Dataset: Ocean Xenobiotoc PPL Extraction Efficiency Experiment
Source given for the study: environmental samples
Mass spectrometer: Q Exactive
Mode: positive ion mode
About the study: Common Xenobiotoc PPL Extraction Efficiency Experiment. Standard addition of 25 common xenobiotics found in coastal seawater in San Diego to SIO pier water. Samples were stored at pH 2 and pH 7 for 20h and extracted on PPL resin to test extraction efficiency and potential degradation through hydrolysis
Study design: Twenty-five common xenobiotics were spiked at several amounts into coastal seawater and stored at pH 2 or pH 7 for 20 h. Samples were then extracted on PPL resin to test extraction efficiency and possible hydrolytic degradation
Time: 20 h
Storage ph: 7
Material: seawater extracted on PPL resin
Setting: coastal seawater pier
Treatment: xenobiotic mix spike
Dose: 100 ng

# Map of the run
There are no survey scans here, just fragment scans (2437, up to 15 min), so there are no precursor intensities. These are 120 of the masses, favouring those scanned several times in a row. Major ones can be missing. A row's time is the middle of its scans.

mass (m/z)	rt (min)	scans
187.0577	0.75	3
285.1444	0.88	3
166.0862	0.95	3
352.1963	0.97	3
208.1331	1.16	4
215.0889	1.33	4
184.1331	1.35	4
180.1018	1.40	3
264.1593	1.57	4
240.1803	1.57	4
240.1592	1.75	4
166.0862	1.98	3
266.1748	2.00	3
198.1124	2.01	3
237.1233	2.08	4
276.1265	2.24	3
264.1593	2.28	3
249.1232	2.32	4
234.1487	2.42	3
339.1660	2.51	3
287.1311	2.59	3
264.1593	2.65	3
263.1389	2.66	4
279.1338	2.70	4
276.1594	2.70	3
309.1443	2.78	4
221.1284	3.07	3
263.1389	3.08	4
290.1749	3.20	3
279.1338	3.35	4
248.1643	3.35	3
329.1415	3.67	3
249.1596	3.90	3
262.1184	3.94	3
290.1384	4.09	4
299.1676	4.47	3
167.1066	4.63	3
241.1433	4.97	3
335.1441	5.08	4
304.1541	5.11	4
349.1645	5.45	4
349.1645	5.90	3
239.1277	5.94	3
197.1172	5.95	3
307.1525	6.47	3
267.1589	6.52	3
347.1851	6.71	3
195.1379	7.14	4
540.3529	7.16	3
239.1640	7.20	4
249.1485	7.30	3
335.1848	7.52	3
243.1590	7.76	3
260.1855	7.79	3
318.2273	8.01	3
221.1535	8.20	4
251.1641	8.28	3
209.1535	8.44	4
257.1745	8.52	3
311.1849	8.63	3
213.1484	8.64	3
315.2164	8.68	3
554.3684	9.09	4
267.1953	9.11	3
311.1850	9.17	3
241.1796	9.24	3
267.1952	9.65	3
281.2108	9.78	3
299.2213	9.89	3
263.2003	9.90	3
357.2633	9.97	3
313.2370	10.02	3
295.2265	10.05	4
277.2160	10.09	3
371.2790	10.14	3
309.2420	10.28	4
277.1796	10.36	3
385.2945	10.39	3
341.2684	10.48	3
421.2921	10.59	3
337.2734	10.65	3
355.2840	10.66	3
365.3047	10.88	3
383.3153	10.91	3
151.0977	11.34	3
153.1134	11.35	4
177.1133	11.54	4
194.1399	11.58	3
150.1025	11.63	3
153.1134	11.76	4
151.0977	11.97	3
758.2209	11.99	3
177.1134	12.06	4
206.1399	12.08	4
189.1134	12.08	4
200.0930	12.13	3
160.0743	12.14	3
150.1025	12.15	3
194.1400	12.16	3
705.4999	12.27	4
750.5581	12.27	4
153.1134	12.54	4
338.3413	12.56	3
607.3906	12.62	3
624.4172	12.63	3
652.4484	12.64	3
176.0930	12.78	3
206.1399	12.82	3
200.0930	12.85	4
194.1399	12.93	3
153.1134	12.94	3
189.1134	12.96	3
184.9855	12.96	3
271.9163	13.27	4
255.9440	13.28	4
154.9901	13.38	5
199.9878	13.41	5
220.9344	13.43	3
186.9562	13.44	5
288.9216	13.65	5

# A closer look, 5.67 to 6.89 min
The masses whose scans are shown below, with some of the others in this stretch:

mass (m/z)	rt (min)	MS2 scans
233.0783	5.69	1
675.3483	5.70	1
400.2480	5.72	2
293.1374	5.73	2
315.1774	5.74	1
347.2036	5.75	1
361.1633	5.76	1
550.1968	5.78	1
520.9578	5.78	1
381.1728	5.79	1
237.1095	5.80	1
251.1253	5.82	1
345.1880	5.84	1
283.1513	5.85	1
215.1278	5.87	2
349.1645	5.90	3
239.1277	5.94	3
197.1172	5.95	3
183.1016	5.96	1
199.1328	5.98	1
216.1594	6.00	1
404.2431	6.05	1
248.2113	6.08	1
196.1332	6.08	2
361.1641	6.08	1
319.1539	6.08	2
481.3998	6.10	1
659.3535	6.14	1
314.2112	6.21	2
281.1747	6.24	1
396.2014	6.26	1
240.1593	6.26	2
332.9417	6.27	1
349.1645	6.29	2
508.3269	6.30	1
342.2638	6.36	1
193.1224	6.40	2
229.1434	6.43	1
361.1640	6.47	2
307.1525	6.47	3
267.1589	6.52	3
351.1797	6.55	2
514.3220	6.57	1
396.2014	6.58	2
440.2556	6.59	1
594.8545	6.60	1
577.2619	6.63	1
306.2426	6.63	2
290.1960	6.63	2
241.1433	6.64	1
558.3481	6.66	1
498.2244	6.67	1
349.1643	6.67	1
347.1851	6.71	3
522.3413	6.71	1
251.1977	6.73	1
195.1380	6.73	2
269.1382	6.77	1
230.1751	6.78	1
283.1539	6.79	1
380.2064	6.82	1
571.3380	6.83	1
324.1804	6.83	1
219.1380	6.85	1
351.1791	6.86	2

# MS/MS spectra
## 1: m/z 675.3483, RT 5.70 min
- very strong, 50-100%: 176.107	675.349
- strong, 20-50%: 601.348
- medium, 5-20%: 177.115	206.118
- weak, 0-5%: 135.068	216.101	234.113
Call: Mass differences fit C2H2O3 to 601.348. Tentative formulas, best first: C35H51N2O11+, score 0.30.

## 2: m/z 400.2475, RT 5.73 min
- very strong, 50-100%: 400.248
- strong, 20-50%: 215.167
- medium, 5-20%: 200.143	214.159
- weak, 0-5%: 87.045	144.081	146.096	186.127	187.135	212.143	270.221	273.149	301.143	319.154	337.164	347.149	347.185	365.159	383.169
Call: Ion formula probably C24H34NO4+.
Assigned peaks:
- 87.045 C4H7O2+
- 144.081 C10H10N+
- 146.096 C10H12N+
- 200.143 C14H18N+
- 212.143 C15H18N+
- 214.159 C15H20N+
- 215.167 C15H21N+•
- 270.221 C19H28N+
- 400.248 C24H34NO4+ (precursor)

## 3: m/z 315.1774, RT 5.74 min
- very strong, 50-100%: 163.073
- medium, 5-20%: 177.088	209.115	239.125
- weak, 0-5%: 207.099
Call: Unassigned.

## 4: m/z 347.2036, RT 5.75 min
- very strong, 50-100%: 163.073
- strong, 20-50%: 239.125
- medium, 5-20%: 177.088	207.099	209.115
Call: Tentatively COCNc1nc(N(COC)COC)nc(N(COC)COC)n1 (C13H26N6O5, [M+H]+).
Possible structures for C13H26N6O5 [M+H]+ (probability):
- COCNc1nc(N(COC)COC)nc(N(COC)COC)n1: 69%
- something else: 31%
Assigned peaks:
- 163.073 C6H7N6+
- 177.088 C7H9N6+

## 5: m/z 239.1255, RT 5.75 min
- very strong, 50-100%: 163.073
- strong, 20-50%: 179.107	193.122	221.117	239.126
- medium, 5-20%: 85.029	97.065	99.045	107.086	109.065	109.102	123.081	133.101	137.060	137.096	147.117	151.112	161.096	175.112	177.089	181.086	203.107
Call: Ion formula probably C11H20NaO4+.
Assigned peaks:
- 85.029 C4H5O2+
- 97.065 C6H9O+
- 99.045 C5H7O2+
- 107.086 C8H11+
- 109.065 C7H9O+
- 109.102 C8H13+
- 123.081 C8H11O+
- 137.060 C8H9O2+
- 137.096 C9H13O+
- 147.117 C11H15+
- 151.112 C10H15O+
- 161.096 C11H13O+
- 163.073 C8H12NaO2+ (loss of C3H8O2)
- 177.089 C9H14NaO2+ (loss of C2H6O2)
- 179.107 C11H15O2+
- 239.126 C11H20NaO4+ (precursor)

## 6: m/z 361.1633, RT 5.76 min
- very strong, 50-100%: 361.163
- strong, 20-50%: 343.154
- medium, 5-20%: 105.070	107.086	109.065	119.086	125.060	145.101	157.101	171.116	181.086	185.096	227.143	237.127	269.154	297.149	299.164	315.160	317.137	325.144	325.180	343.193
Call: Ion C20H25O6+, likely [M+H]+ of C20H24O6; structure open.
Assigned peaks:
- 105.070 C8H9+
- 107.086 C8H11+
- 109.065 C7H9O+
- 119.086 C9H11+
- 125.060 C7H9O2+
- 145.101 C11H13+
- 157.101 C12H13+
- 171.116 C13H15+
- 181.086 C10H13O3+
- 185.096 C13H13O+
- 227.143 C16H19O+
- 237.127 C17H17O+
- 269.154 C18H21O2+ (loss of C2H4O4)
- 297.149 C19H21O3+ (loss of CH2O2 + H2O)
- 299.164 C19H23O3+ (loss of CH2O3)
- 315.160 C19H23O4+ (loss of CH2O2)
- 325.144 C20H21O4+ (loss of 2 H2O)
- 343.154 C20H23O5+ (loss of H2O)
- 361.163 C20H25O6+ (precursor)

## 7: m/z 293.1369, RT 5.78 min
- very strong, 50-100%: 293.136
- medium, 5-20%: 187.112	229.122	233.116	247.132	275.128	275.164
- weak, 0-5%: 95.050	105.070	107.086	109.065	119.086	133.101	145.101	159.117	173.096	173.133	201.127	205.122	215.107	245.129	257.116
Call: Mass differences fit H2O to 275.128, CH2O2 to 247.132, C2H4O2 to 233.116, CH2O2 + H2O to 229.122. Fragments with one fitting formula: 173.133 C13H17+, 159.117 C12H15+, 145.101 C11H13+, 119.086 C9H11+, 109.065 C7H9O+, 107.086 C8H11+, 105.070 C8H9+, 95.050 C6H7O+.

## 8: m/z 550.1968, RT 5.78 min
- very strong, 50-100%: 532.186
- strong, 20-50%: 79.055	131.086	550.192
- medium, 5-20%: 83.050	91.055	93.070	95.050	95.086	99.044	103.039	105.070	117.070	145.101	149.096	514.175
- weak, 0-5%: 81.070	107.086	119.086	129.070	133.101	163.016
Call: Fragments with one fitting formula: 149.096 C10H13O+, 145.101 C11H13+, 131.086 C10H11+, 117.070 C9H9+, 105.070 C8H9+, 103.039 C4H7O3+, 99.044 C5H7O2+, 95.086 C7H11+, 93.070 C7H9+, 91.055 C7H7+, 83.050 C5H7O+. Tentative formulas, best first: C23H38NO10P2+, score 0.38; C28H34NNaO7P+, score 0.18.

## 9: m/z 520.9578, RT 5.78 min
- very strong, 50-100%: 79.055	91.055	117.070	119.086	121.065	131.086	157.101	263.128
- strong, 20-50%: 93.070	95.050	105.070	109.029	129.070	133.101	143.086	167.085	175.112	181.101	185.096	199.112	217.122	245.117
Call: Fragments with one fitting formula: 157.101 C12H13+, 143.086 C11H11+, 131.086 C10H11+, 129.070 C10H9+, 121.065 C8H9O+, 119.086 C9H11+, 117.070 C9H9+, 109.029 C6H5O2+, 105.070 C8H9+, 95.050 C6H7O+, 93.070 C7H9+, 91.055 C7H7+, 79.055 C6H7+. Possible markers: 91.055 (benzyl or tropylium).

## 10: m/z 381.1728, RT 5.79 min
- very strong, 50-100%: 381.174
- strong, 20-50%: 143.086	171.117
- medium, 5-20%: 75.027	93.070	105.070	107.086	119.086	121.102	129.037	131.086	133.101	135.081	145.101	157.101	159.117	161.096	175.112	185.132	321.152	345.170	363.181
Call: Mass differences fit C2H4O2 to 321.152. Tentative formulas, best first: C20H29O5S+, score 0.79. Under C20H29O5S+: assigned ions: 345.170 C20H25O5+, 321.152 C18H25O3S+, 185.132 C14H17+, 175.112 C12H15O+, 171.117 C13H15+, 161.096 C11H13O+, 159.117 C12H15+, 157.101 C12H13+, 145.101 C11H13+, 143.086 C11H11+, 135.081 C9H11O+, 131.086 C10H11+, 129.037 C6H9OS+, 119.086 C9H11+, 107.086 C8H11+, 105.070 C8H9+, 93.070 C7H9+, 75.027 C3H7S+.

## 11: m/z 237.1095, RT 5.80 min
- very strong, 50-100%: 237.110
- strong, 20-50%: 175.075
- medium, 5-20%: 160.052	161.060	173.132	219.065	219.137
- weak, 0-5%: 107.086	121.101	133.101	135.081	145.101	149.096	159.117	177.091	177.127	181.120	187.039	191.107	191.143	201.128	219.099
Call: Ion formula probably C11H18NaO4+. A better scan would help confirm this.

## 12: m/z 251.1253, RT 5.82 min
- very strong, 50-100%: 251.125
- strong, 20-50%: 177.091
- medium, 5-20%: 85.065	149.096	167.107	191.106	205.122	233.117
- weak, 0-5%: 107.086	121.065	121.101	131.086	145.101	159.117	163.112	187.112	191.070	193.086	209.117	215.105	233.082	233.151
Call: Ion formula probably C12H20NaO4+. A better scan would help confirm this.
Assigned peaks:
- 85.065 C5H9O+
- 107.086 C8H11+
- 121.065 C8H9O+
- 131.086 C10H11+
- 145.101 C11H13+
- 149.096 C10H13O+
- 159.117 C12H15+
- 163.112 C11H15O+
- 167.107 C10H15O2+ (loss of C2H5NaO2)
- 177.091 C11H13O2+
- 191.106 C12H15O2+
- 209.117 C12H17O3+
- 251.125 C12H20NaO4+ (precursor)

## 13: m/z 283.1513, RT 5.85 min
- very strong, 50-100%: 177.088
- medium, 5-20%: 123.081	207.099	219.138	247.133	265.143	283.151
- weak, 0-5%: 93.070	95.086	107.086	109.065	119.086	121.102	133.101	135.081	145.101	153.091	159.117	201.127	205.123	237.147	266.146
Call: Ion formula probably C11H19N6O3+. Another ion of the same compound would help confirm this.
Assigned peaks:
- 93.070 C7H9+
- 177.088 C7H9N6+
- 207.099 C8H11N6O+ (loss of C3H8O2)
- 237.147 C10H17N6O+ (loss of CH2O2)
- 283.151 C11H19N6O3+ (precursor)

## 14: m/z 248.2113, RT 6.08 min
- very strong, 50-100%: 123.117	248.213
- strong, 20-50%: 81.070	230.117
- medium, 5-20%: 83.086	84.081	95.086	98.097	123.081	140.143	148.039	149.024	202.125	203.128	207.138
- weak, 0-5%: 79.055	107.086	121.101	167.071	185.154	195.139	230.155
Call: Ion C15H26N3+, likely [M+H]+ of C15H25N3; structure open.
Assigned peaks:
- 79.055 C6H7+
- 81.070 C6H9+
- 83.086 C6H11+
- 84.081 C5H10N+
- 95.086 C7H11+
- 98.097 C6H12N+
- 107.086 C8H11+
- 123.117 C9H15+
- 140.143 C9H18N+
- 248.213 C15H26N3+ (precursor)

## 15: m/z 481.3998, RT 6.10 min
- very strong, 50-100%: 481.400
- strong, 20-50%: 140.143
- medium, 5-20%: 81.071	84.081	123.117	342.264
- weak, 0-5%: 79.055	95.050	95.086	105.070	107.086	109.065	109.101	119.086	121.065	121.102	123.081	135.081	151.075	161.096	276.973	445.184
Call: Tentative formulas, best first: C28H53N2O4+, score 0.81. Under C28H53N2O4+: fragment formulas: 342.264 C19H36NO4+, 161.096 C11H13O+, 151.075 C9H11O2+, 140.143 C9H18N+, 135.081 C9H11O+, 123.117 C9H15+, 123.081 C8H11O+, 121.065 C8H9O+, 119.086 C9H11+, 109.101 C8H13+, 109.065 C7H9O+, 107.086 C8H11+, 105.070 C8H9+, 95.086 C7H11+, 95.050 C6H7O+, 84.081 C5H10N+, 81.071 C6H9+, 79.055 C6H7+. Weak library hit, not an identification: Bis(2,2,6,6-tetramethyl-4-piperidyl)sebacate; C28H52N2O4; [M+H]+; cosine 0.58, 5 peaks.

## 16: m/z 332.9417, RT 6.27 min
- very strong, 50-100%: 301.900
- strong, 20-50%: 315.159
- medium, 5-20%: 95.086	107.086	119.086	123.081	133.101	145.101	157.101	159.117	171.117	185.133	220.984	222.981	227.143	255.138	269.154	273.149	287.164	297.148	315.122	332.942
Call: Mass differences fit CH5N to 301.900. Fragments with one fitting formula: 123.081 C8H11O+, 119.086 C9H11+, 107.086 C8H11+, 95.086 C7H11+.

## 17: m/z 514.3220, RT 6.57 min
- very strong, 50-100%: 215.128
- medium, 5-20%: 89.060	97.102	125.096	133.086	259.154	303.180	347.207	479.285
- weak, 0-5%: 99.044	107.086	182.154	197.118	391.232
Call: Ion C23H48NO11+, likely [M+NH4]+ of C23H44O11; structure open.
Possible structures for C23H44O11 [M+NH4]+ (probability):
- O=C(O)CCCCCCCC(=O)OCCOCCOCCOCCOCCOCCOCCO (in silico): 15%
- O=C(CCCCCCCC(=O)OCCOCCOCCOCCO)OCCOCCOCCO (in silico): 7%
- something else: 78%
Assigned peaks:
- 89.060 C4H9O2+
- 97.102 C7H13+
- 125.096 C8H13O+
- 215.128 C11H19O4+
- 259.154 C13H23O5+
- 479.285 C23H43O10+ (loss of H2O + NH3)

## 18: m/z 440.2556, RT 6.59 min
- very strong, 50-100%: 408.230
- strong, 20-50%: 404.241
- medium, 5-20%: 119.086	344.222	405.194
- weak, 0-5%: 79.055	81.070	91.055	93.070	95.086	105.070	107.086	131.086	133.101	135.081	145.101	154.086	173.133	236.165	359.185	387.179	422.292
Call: Mass differences fit CH4O to 408.230. Tentative formulas, best first: C23H39NO5P+, score 0.50. Top candidate: [M+H]+ of C23H38NO5P. Under C23H39NO5P+: fragments: 408.230 C22H35NO4P+, 236.165 C14H22NO2+, 154.086 C8H12NO2+, 135.081 C9H11O+, 119.086 C9H11+, 95.086 C7H11+, 93.070 C7H9+, 91.055 C7H7+.

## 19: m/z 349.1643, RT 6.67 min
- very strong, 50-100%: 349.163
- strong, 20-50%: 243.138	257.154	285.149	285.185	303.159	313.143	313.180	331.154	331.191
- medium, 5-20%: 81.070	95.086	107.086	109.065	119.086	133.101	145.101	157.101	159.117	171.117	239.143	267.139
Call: Mass differences fit H2O to 331.154, 2 H2O to 313.143, CH2O2 to 303.159, CH2O2 + H2O to 285.149. Fragments with one fitting formula: 171.117 C13H15+, 159.117 C12H15+, 157.101 C12H13+, 145.101 C11H13+, 119.086 C9H11+, 109.065 C7H9O+, 107.086 C8H11+, 95.086 C7H11+, 81.070 C6H9+.

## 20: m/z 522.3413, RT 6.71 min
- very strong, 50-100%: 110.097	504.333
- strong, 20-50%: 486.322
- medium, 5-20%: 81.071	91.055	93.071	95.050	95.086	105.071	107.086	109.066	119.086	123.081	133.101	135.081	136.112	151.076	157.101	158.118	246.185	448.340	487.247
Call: Mass differences fit H2O to 504.333, 2 H2O to 486.322. Fragments with one fitting formula: 158.118 C8H16NO2+, 136.112 C9H14N+, 135.081 C9H11O+, 123.081 C8H11O+, 119.086 C9H11+, 110.097 C7H12N+, 105.071 C8H9+, 95.086 C7H11+, 91.055 C7H7+.

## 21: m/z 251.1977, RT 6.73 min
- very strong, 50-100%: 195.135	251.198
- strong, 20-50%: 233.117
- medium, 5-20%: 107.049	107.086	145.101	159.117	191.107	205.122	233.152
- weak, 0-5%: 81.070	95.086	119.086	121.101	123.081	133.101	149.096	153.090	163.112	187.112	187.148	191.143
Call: Mass differences fit C4H8 to 195.135.

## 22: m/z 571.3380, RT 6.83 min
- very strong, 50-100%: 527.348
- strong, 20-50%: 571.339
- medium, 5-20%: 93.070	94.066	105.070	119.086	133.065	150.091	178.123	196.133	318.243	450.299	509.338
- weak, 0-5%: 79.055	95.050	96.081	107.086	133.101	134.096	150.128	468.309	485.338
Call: Ion C32H47N2O7+, likely [M+H]+ of C32H46N2O7; structure open.
Assigned peaks:
- 79.055 C6H7+
- 93.070 C7H9+
- 94.066 C6H8N+
- 96.081 C6H10N+
- 105.070 C8H9+
- 107.086 C8H11+
- 119.086 C9H11+
- 133.065 C9H9O+
- 150.091 C9H12NO+
- 150.128 C10H16N+
- 178.123 C11H16NO+
- 196.133 C11H18NO2+
- 318.243 C20H32NO2+
- 509.338 C31H45N2O4+ (loss of CH2O3)
- 527.348 C31H47N2O5+ (loss of CO2)
- 571.339 C32H47N2O7+ (precursor)

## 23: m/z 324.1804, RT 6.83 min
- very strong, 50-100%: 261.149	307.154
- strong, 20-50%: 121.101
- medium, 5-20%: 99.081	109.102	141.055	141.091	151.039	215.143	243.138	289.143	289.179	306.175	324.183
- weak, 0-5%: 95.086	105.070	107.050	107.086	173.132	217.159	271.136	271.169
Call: Ion C17H26NO5+, likely [M+NH4]+ of C17H22O5; structure open.
Assigned peaks:
- 99.081 C6H11O+
- 109.102 C8H13+
- 141.055 C7H9O3+
- 141.091 C8H13O2+
- 151.039 C8H7O3+
- 215.143 C15H19O+
- 217.159 C15H21O+
- 243.138 C16H19O2+
- 261.149 C16H21O3+ (loss of CH5NO2)
- 289.143 C17H21O4+ (loss of H2O + NH3)
- 307.154 C17H23O5+ (loss of NH3)
- 324.183 C17H26NO5+ (precursor)

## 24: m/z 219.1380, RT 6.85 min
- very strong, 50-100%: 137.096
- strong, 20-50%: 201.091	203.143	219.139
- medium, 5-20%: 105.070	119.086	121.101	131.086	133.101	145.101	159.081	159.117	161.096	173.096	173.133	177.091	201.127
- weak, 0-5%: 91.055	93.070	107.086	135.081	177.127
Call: Ion formula C14H19O2+; adduct and structure open.
Assigned peaks:
- 105.070 C8H9+
- 107.086 C8H11+
- 119.086 C9H11+
- 131.086 C10H11+ (loss of C4H8O2)
- 135.081 C9H11O+ (loss of C5H8O)
- 137.096 C9H13O+ (loss of C5H6O)
- 145.101 C11H13+ (loss of C3H6O2)
- 159.081 C11H11O+ (loss of C3H8O)
- 159.117 C12H15+ (loss of C2H4O2)
- 161.096 C11H13O+ (loss of C3H6O)
- 173.096 C12H13O+ (loss of C2H6O)
- 173.133 C13H17+ (loss of CH2O2)
- 177.091 C11H13O2+ (loss of C3H6)
- 177.127 C12H17O+ (loss of C2H2O)
- 201.127 C14H17O+ (loss of H2O)
- 219.139 C14H19O2+ (precursor)

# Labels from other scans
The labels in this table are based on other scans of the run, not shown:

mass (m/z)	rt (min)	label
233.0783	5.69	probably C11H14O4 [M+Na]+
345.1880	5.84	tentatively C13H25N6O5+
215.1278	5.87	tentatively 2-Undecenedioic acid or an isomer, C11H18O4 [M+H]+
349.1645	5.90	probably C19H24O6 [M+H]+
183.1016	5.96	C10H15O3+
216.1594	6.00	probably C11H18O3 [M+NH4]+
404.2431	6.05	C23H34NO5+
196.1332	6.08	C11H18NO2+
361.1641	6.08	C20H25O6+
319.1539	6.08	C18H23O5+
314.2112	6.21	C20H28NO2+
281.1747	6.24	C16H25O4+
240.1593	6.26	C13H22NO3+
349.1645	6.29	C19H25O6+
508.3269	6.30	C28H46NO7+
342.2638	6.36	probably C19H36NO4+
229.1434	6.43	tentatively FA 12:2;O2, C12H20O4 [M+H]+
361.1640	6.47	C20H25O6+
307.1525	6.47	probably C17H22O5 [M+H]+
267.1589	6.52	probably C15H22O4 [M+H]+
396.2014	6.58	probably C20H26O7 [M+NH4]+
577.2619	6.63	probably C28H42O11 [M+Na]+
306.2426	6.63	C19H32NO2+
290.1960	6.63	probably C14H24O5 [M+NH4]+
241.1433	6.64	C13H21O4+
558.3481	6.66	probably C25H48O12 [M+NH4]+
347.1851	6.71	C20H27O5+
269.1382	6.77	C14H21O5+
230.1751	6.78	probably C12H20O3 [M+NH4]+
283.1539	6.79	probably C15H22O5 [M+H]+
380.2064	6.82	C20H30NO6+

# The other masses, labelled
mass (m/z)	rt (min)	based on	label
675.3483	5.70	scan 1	unknown
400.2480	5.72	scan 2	tentatively C24H34NO4+
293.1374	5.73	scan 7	unknown
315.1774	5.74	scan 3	unknown
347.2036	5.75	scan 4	tentatively COCNc1nc(N(COC)COC)nc(N(COC)COC)n1, C13H26N6O5 [M+H]+, usually a lab contaminant
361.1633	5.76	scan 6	probably C20H24O6 [M+H]+
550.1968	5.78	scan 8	unknown
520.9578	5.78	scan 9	unknown
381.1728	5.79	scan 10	unknown
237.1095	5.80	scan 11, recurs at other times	tentatively C11H18NaO4+ (perhaps background, or a peak's tail)
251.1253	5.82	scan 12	tentatively C12H20NaO4+
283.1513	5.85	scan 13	tentatively C11H19N6O3+
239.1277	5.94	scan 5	tentatively C11H20NaO4+
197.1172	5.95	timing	probably [M+H-H2O]+ of the molecule that gives 215.1278 (tentatively 2-Undecenedioic acid or an isomer)
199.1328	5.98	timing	probably [M+H]+ of the molecule that gives 216.1594 (C11H18O3)
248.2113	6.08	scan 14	probably C15H25N3 [M+H]+
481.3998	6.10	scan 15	unknown
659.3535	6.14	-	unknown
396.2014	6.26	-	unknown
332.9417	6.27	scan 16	unknown
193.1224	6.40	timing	probably [M+H-2H2O]+ of the molecule that gives 229.1434 (tentatively FA 12:2;O2)
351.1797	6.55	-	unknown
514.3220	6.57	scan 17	probably C23H44O11 [M+NH4]+
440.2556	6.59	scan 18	unknown
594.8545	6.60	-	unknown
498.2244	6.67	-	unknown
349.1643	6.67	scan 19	unknown
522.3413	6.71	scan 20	unknown
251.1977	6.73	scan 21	unknown
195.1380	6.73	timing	probably [M+H-H2O]+ of the molecule that gives 230.1751 (C12H20O3)
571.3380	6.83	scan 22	probably C32H46N2O7 [M+H]+
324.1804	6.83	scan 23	probably C17H22O5 [M+NH4]+
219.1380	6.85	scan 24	C14H19O2+
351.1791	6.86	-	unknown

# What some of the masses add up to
- At 5.87 min, 2 masses probably come from one molecule, tentatively 2-Undecenedioic acid or an isomer (C11H18O4): 215.1278 [M+H]+ and 197.1172 [M+H-H2O]+.
- At 6.00 min, 2 masses probably come from one molecule, C11H18O3: 216.1594 [M+NH4]+ and 199.1328 [M+H]+.
- At 6.43 min, 2 masses probably come from one molecule, tentatively FA 12:2;O2 (C12H20O4): 229.1434 [M+H]+ and 193.1224 [M+H-2H2O]+.
- At 6.78 min, 2 masses probably come from one molecule, C12H20O3: 230.1751 [M+NH4]+ and 195.1380 [M+H-H2O]+.